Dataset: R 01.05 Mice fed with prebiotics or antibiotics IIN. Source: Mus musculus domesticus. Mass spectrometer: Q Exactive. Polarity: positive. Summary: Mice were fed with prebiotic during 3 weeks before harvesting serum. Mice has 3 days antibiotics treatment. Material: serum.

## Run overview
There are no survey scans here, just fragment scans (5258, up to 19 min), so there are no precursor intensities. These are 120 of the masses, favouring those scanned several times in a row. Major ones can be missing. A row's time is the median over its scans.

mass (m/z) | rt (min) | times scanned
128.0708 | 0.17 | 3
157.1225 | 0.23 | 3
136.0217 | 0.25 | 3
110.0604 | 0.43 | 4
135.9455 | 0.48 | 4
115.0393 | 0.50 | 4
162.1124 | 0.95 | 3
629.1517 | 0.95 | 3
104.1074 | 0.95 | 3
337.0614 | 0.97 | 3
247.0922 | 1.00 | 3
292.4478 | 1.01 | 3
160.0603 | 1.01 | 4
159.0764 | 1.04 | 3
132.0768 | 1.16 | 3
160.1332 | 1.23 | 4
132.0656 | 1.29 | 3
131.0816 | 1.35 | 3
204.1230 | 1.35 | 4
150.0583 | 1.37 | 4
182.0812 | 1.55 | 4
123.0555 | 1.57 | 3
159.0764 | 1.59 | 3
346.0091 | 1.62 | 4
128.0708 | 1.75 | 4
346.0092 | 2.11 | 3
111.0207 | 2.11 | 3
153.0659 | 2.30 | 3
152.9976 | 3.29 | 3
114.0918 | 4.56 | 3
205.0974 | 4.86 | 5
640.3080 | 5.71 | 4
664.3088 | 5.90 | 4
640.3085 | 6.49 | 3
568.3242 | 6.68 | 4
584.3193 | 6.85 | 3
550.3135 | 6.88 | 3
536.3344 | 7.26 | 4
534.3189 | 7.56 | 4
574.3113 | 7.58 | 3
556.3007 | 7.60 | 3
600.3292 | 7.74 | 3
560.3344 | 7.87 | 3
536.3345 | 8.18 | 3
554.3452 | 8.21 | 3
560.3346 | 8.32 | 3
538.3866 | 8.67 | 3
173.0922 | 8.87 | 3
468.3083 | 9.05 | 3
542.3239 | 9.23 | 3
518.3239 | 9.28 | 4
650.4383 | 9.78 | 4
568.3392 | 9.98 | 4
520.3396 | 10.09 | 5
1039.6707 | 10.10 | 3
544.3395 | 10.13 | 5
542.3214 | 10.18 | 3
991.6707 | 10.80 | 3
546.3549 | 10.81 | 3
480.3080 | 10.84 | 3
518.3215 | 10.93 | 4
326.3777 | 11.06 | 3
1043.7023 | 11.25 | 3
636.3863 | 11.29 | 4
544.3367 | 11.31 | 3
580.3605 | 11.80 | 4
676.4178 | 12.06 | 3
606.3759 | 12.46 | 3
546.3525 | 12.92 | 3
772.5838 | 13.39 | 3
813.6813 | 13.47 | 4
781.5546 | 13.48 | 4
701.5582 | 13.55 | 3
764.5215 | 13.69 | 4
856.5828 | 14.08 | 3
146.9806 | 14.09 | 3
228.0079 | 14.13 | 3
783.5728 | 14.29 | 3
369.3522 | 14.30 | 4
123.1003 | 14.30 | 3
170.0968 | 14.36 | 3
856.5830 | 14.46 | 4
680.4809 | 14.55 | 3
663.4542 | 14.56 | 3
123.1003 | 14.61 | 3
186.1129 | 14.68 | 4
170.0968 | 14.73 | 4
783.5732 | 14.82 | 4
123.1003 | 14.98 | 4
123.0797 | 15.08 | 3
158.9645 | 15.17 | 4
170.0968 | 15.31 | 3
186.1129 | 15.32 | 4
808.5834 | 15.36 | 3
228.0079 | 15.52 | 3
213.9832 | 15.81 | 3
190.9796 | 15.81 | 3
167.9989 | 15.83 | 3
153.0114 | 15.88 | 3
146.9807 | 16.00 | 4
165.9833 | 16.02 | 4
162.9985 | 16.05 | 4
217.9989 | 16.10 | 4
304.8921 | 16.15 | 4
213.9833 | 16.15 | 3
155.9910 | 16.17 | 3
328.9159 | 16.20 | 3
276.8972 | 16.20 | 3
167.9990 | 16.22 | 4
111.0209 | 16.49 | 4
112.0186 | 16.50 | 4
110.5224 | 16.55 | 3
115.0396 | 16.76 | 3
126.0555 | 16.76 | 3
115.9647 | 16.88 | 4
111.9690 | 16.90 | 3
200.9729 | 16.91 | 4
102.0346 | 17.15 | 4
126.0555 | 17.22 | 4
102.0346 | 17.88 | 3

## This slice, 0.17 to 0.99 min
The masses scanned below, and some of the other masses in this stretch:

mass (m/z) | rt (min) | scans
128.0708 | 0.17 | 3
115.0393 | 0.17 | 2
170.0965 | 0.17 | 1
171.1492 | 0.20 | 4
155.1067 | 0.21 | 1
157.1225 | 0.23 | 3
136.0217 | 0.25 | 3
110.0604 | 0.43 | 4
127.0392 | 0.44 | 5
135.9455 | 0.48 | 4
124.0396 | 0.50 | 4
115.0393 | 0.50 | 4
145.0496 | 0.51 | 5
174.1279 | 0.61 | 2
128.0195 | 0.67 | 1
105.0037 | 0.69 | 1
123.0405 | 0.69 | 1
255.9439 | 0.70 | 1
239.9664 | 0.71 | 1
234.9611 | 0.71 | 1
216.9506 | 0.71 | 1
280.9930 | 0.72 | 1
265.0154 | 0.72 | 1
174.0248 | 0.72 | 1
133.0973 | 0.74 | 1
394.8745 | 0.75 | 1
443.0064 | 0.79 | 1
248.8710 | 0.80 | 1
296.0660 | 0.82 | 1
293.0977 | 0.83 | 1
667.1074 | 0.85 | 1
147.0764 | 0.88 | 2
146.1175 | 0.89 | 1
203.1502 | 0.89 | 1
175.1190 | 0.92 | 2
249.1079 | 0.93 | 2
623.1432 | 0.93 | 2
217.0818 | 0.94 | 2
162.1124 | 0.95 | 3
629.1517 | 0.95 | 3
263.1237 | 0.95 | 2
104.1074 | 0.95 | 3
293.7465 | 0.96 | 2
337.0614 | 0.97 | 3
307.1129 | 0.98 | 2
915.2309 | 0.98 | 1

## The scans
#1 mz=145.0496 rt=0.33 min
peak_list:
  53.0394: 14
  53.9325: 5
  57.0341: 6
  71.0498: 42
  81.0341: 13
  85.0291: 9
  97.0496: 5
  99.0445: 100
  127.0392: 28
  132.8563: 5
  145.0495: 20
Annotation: The ion is C6H9O4+. (p = 1.00).
Assigned peaks: m/z 53.0394 C4H5+ (C2H4O4 lost); m/z 57.0341 C3H5O+ (C3H4O3 lost); m/z 71.0498 C4H7O+ (C2H2O3 lost); m/z 81.0341 C5H5O+ (CH2O2 + H2O lost); m/z 85.0291 C4H5O2+ (C2H4O2 lost); m/z 99.0445 C5H7O2+ (CH2O2 lost); m/z 127.0392 C6H7O3+ (H2O lost); m/z 145.0495 precursor

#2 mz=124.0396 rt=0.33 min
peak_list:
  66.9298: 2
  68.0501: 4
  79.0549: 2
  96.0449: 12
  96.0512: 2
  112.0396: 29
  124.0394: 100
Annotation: The ion is C6H6NO2+. (p = 0.98).
Chance of each structure for C6H5NO2 [M+H]+: 5-hydroxypyridine-2-carbaldehyde, O=Cc1ccc(O)cn1 (0.07); 3-hydroxypyridine-2-carbaldehyde, O=Cc1ncccc1O (0.04); 4-oxo-1H-pyridine-2-carbaldehyde, O=Cc1cc(=O)cc[nH]1 (0.04); [1,3]dioxolo[4,5-b]pyridine, c1cnc2c(c1)OCO2 (0.04); none of these (0.81)
Assigned peaks: m/z 68.0501 C4H6N+ (C2O2 lost); m/z 96.0449 C5H6NO+ (CO lost); m/z 124.0394 precursor

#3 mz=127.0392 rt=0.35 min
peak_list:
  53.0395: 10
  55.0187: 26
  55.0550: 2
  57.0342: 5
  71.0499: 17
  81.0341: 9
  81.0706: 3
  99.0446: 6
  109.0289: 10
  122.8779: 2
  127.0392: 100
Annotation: The ion is C6H7O3+. (p = 1.00). Class: Pyrans.
Assigned peaks: m/z 53.0395 C4H5+ (C2H2O3 lost); m/z 55.0187 C3H3O+ (C3H4O2 lost); m/z 55.0550 C4H7+ (C2O3 lost); m/z 57.0342 C3H5O+ (C3H2O2 lost); m/z 71.0499 C4H7O+ (C2O2 lost); m/z 81.0341 C5H5O+ (CH2O2 lost); m/z 99.0446 C5H7O2+ (CO lost); m/z 109.0289 C6H5O2+ (H2O lost); m/z 127.0392 precursor

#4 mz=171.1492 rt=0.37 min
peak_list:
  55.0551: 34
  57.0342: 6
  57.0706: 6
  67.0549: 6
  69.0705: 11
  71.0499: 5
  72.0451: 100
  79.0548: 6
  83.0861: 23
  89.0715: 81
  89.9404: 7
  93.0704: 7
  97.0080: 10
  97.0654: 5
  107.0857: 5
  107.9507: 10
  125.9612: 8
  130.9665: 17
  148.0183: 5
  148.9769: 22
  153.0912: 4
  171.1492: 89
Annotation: Ion C9H19N2O+, likely [M+H]+ of C9H18N2O; structure open. (p = 0.94).
Chance of each structure for C9H18N2O [M+H]+: 3-Cyclohexyl-1,1-dimethylurea, CN(C)C(=O)NC1CCCCC1 (0.40); none of these (0.60)
Assigned peaks: m/z 55.0551 C4H7+; m/z 57.0342 C3H5O+; m/z 57.0706 C4H9+; m/z 67.0549 C5H7+; m/z 69.0705 C5H9+; m/z 71.0499 C4H7O+; m/z 72.0451 C3H6NO+ (C6H13N lost); m/z 79.0548 C6H7+; m/z 83.0861 C6H11+ (C3H8N2O lost); m/z 89.0715 C3H9N2O+ (C6H10 lost); m/z 93.0704 C7H9+; m/z 97.0654 C6H9O+ (C3H10N2 lost); m/z 107.0857 C8H11+; m/z 171.1492 precursor

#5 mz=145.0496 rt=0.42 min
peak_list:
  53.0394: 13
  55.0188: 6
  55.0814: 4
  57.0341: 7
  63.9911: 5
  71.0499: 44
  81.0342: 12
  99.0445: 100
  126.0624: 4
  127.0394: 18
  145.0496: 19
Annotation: The ion is C6H9O4+. (p = 1.00).
Assigned peaks: m/z 53.0394 C4H5+ (C2H4O4 lost); m/z 55.0188 C3H3O+ (C3H6O3 lost); m/z 57.0341 C3H5O+ (C3H4O3 lost); m/z 71.0499 C4H7O+ (C2H2O3 lost); m/z 81.0342 C5H5O+ (CH2O2 + H2O lost); m/z 99.0445 C5H7O2+ (CH2O2 lost); m/z 127.0394 C6H7O3+ (H2O lost); m/z 145.0496 precursor

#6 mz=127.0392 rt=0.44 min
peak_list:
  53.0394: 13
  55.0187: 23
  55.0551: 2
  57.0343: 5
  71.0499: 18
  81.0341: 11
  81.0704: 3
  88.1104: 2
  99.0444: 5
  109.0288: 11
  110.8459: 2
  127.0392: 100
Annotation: The ion is C6H7O3+. (p = 1.00). Class: Pyrans.
Assigned peaks: m/z 53.0394 C4H5+ (C2H2O3 lost); m/z 55.0187 C3H3O+ (C3H4O2 lost); m/z 55.0551 C4H7+ (C2O3 lost); m/z 57.0343 C3H5O+ (C3H2O2 lost); m/z 71.0499 C4H7O+ (C2O2 lost); m/z 81.0341 C5H5O+ (CH2O2 lost); m/z 99.0444 C5H7O2+ (CO lost); m/z 109.0288 C6H5O2+ (H2O lost); m/z 127.0392 precursor

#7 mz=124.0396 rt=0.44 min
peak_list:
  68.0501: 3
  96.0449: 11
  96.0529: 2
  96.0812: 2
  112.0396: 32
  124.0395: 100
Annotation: The ion is C6H6NO2+. (p = 0.98).
Chance of each structure for C6H5NO2 [M+H]+: 5-hydroxypyridine-2-carbaldehyde, O=Cc1ccc(O)cn1 (0.07); 3-hydroxypyridine-2-carbaldehyde, O=Cc1ncccc1O (0.04); 4-oxo-1H-pyridine-2-carbaldehyde, O=Cc1cc(=O)cc[nH]1 (0.04); [1,3]dioxolo[4,5-b]pyridine, c1cnc2c(c1)OCO2 (0.04); none of these (0.81)
Assigned peaks: m/z 68.0501 C4H6N+ (C2O2 lost); m/z 96.0449 C5H6NO+ (CO lost); m/z 124.0395 precursor

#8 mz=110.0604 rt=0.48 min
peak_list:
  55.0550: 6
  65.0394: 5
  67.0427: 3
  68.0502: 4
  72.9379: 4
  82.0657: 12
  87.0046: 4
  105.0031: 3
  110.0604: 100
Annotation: The ion is C6H8NO+. (p = 0.92).
Assigned peaks: m/z 55.0550 C4H7+ (C2HNO lost); m/z 65.0394 C5H5+ (CH3NO lost); m/z 68.0502 C4H6N+ (C2H2O lost); m/z 82.0657 C5H8N+ (CO lost); m/z 110.0604 precursor

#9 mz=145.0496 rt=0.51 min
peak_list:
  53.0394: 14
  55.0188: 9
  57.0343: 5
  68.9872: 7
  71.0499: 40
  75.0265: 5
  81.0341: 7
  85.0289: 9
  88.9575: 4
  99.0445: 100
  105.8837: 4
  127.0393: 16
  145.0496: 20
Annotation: The ion is C6H9O4+. (p = 1.00).
Assigned peaks: m/z 53.0394 C4H5+ (C2H4O4 lost); m/z 55.0188 C3H3O+ (C3H6O3 lost); m/z 57.0343 C3H5O+ (C3H4O3 lost); m/z 71.0499 C4H7O+ (C2H2O3 lost); m/z 81.0341 C5H5O+ (CH2O2 + H2O lost); m/z 85.0289 C4H5O2+ (C2H4O2 lost); m/z 99.0445 C5H7O2+ (CH2O2 lost); m/z 127.0393 C6H7O3+ (H2O lost); m/z 145.0496 precursor

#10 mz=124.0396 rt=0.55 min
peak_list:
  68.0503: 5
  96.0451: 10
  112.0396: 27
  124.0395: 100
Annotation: The ion is C6H6NO2+. (p = 0.98).
Chance of each structure for C6H5NO2 [M+H]+: 5-hydroxypyridine-2-carbaldehyde, O=Cc1ccc(O)cn1 (0.07); 3-hydroxypyridine-2-carbaldehyde, O=Cc1ncccc1O (0.04); 4-oxo-1H-pyridine-2-carbaldehyde, O=Cc1cc(=O)cc[nH]1 (0.04); [1,3]dioxolo[4,5-b]pyridine, c1cnc2c(c1)OCO2 (0.04); none of these (0.81)
Assigned peaks: m/z 68.0503 C4H6N+ (C2O2 lost); m/z 96.0451 C5H6NO+ (CO lost); m/z 124.0395 precursor

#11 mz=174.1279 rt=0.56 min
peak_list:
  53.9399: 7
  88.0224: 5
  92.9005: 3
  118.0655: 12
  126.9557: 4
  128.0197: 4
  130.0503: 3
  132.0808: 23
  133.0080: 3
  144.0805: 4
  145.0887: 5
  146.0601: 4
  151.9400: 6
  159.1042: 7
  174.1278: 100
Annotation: The ion is C12H16N+. (p = 1.00).
Chance of each structure for C12H15N [M+H]+: 2,2,4-Trimethyl-1,2-dihydroquinoline, CC1=CC(C)(C)Nc2ccccc21 (0.37); none of these (0.63)
Assigned peaks: m/z 118.0655 C8H8N+ (C4H8 lost); m/z 132.0808 C9H10N+ (C3H6 lost); m/z 144.0805 C10H10N+ (C2H6 lost); m/z 145.0887 C10H11N+•; m/z 159.1042 C11H13N+•; m/z 174.1278 precursor

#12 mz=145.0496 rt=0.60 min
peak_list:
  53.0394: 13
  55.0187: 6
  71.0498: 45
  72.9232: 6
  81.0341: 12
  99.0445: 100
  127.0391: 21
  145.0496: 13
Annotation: The ion is C6H9O4+. (p = 1.00).
Assigned peaks: m/z 53.0394 C4H5+ (C2H4O4 lost); m/z 55.0187 C3H3O+ (C3H6O3 lost); m/z 71.0498 C4H7O+ (C2H2O3 lost); m/z 81.0341 C5H5O+ (CH2O2 + H2O lost); m/z 99.0445 C5H7O2+ (CH2O2 lost); m/z 127.0391 C6H7O3+ (H2O lost); m/z 145.0496 precursor

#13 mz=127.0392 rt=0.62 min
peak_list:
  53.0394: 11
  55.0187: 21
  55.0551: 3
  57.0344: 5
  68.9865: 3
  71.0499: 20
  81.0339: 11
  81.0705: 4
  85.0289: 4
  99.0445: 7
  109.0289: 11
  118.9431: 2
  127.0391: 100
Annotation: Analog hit: patulin | O=C1C=C2C(=CCOC2O)O1 | [M+H]+ | delta -27.9949 | -CO. Likely C6H6O3, observed as [M+H]+. The scaffold is a hypothesis.
Assigned peaks: m/z 53.0394 C4H5+ (C2H2O3 lost); m/z 55.0187 C3H3O+ (C3H4O2 lost); m/z 55.0551 C4H7+ (C2O3 lost); m/z 57.0344 C3H5O+ (C3H2O2 lost); m/z 71.0499 C4H7O+ (C2O2 lost); m/z 81.0339 C5H5O+ (CH2O2 lost); m/z 85.0289 C4H5O2+ (C2H2O lost); m/z 99.0445 C5H7O2+ (CO lost); m/z 109.0289 C6H5O2+ (H2O lost); m/z 127.0391 precursor

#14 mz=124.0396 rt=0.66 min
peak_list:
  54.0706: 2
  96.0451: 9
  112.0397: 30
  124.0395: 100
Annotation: The ion is C6H6NO2+. (p = 0.94).
Assigned peaks: m/z 96.0451 C5H6NO+ (CO lost); m/z 124.0395 precursor

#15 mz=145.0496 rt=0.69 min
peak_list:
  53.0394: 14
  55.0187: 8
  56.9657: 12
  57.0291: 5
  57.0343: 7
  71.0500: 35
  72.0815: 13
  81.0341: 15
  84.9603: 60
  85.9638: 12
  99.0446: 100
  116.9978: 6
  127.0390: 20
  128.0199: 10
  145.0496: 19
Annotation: The ion is C6H9O4+. (p = 1.00).
Assigned peaks: m/z 53.0394 C4H5+ (C2H4O4 lost); m/z 55.0187 C3H3O+ (C3H6O3 lost); m/z 57.0343 C3H5O+ (C3H4O3 lost); m/z 71.0500 C4H7O+ (C2H2O3 lost); m/z 81.0341 C5H5O+ (CH2O2 + H2O lost); m/z 99.0446 C5H7O2+ (CH2O2 lost); m/z 127.0390 C6H7O3+ (H2O lost); m/z 145.0496 precursor

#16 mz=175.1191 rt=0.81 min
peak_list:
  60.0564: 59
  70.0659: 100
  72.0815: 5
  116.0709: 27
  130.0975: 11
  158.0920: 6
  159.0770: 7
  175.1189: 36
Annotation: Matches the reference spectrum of Arginine. Formula C6H14N4O2, ion [M+H]+, structure C(=N)(N)NCCCC(N)C(=O)O. (Carboxylic acids and derivatives).
Assigned peaks: m/z 70.0659 C4H8N+; m/z 72.0815 C4H10N+; m/z 116.0709 C5H10NO2+ (CH5N3 lost); m/z 130.0975 C5H12N3O+ (CH3NO lost); m/z 175.1189 precursor

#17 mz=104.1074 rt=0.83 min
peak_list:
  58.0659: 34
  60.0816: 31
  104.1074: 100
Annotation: The ion is C5H14NO+. (p = 1.00). Class: Organonitrogen compounds. Possibly formed in the source.
Assigned peaks: m/z 58.0659 C3H8N+ (C2H6O lost); m/z 60.0816 C3H10N+ (C2H4O lost); m/z 104.1074 precursor

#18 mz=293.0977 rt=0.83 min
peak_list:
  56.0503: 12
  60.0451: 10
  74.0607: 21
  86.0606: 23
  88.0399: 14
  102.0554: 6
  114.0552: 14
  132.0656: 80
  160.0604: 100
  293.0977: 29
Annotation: Level 2: EDTA | C10H16N2O8 | [M+H]+ | C(C(=O)O)N(CCN(CC(=O)O)CC(=O)O)CC(=O)O. (Organic acids and derivatives / Carboxylic acids and derivatives).
Assigned peaks: m/z 56.0503 C3H6N+; m/z 60.0451 C2H6NO+; m/z 74.0607 C3H8NO+; m/z 86.0606 C4H8NO+; m/z 88.0399 C3H6NO2+; m/z 102.0554 C4H8NO2+; m/z 114.0552 C5H8NO2+; m/z 132.0656 C5H10NO3+; m/z 160.0604 C6H10NO4+; m/z 293.0977 precursor

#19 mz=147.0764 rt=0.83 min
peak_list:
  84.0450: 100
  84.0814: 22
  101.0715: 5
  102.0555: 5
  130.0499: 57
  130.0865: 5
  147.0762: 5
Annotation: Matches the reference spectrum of Glutamine. Formula C5H10N2O3, ion [M+H]+, structure N=C(O)CCC(N)C(=O)O. Belongs to Organic acids and derivatives / Carboxylic acids and derivatives.
Assigned peaks: m/z 84.0450 C4H6NO+ (CH5NO2 lost); m/z 101.0715 C4H9N2O+ (CH2O2 lost); m/z 102.0555 C4H8NO2+ (CH3NO lost); m/z 130.0499 C5H8NO3+ (NH3 lost); m/z 147.0762 precursor

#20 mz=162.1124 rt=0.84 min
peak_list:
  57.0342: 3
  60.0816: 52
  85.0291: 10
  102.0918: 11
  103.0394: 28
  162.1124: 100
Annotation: The ion is C7H16NO3+. (p = 1.00). Class: Organonitrogen compounds.
Assigned peaks: m/z 57.0342 C3H5O+; m/z 60.0816 C3H10N+; m/z 85.0291 C4H5O2+; m/z 102.0918 C5H12NO+ (C2H4O2 lost); m/z 103.0394 C4H7O3+ (C3H9N lost); m/z 162.1124 precursor

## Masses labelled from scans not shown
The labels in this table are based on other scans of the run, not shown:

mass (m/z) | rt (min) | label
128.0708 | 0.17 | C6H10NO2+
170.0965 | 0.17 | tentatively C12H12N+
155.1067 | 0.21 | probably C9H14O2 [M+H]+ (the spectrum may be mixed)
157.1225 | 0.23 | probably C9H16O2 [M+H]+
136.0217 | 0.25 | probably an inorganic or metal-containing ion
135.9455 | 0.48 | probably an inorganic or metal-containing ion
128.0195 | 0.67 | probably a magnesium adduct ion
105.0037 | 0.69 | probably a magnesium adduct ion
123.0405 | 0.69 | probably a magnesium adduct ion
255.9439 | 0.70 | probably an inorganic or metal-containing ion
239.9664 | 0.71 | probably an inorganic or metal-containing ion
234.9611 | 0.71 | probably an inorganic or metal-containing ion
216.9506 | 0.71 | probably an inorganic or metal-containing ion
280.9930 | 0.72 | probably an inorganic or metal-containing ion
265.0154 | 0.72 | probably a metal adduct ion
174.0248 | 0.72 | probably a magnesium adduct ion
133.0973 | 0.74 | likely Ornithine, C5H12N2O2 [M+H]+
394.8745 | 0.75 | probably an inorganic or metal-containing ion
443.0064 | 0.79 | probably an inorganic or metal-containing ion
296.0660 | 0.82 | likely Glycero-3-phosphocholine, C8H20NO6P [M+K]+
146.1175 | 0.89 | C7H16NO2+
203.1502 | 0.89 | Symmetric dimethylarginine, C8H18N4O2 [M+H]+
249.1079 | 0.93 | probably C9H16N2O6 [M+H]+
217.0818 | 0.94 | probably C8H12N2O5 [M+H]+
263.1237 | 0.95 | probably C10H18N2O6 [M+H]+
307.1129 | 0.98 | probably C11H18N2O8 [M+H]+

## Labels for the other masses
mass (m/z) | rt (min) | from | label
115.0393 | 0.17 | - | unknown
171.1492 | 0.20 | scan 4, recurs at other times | probably C9H18N2O [M+H]+ (perhaps background, or a peak's tail)
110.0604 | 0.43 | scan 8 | C6H8NO+
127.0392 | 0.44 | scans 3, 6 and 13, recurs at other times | probably C6H6O3 [M+H]+ (perhaps background, or a peak's tail)
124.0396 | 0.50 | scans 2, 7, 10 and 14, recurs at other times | C6H6NO2+ (perhaps background, or a peak's tail)
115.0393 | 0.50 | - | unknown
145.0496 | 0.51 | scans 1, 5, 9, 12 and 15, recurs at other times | C6H9O4+ (perhaps background, or a peak's tail)
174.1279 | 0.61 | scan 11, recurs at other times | C12H16N+ (perhaps background, or a peak's tail)
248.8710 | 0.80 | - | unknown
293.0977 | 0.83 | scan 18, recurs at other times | putatively EDTA, C10H16N2O8 [M+H]+, usually a lab contaminant (perhaps background, or a peak's tail)
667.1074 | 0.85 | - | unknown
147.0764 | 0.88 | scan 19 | putatively Glutamine, C5H10N2O3 [M+H]+
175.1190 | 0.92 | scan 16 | putatively Arginine, C6H14N4O2 [M+H]+
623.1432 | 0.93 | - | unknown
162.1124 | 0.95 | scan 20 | C7H16NO3+
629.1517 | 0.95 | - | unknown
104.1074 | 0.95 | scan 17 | C5H14NO+
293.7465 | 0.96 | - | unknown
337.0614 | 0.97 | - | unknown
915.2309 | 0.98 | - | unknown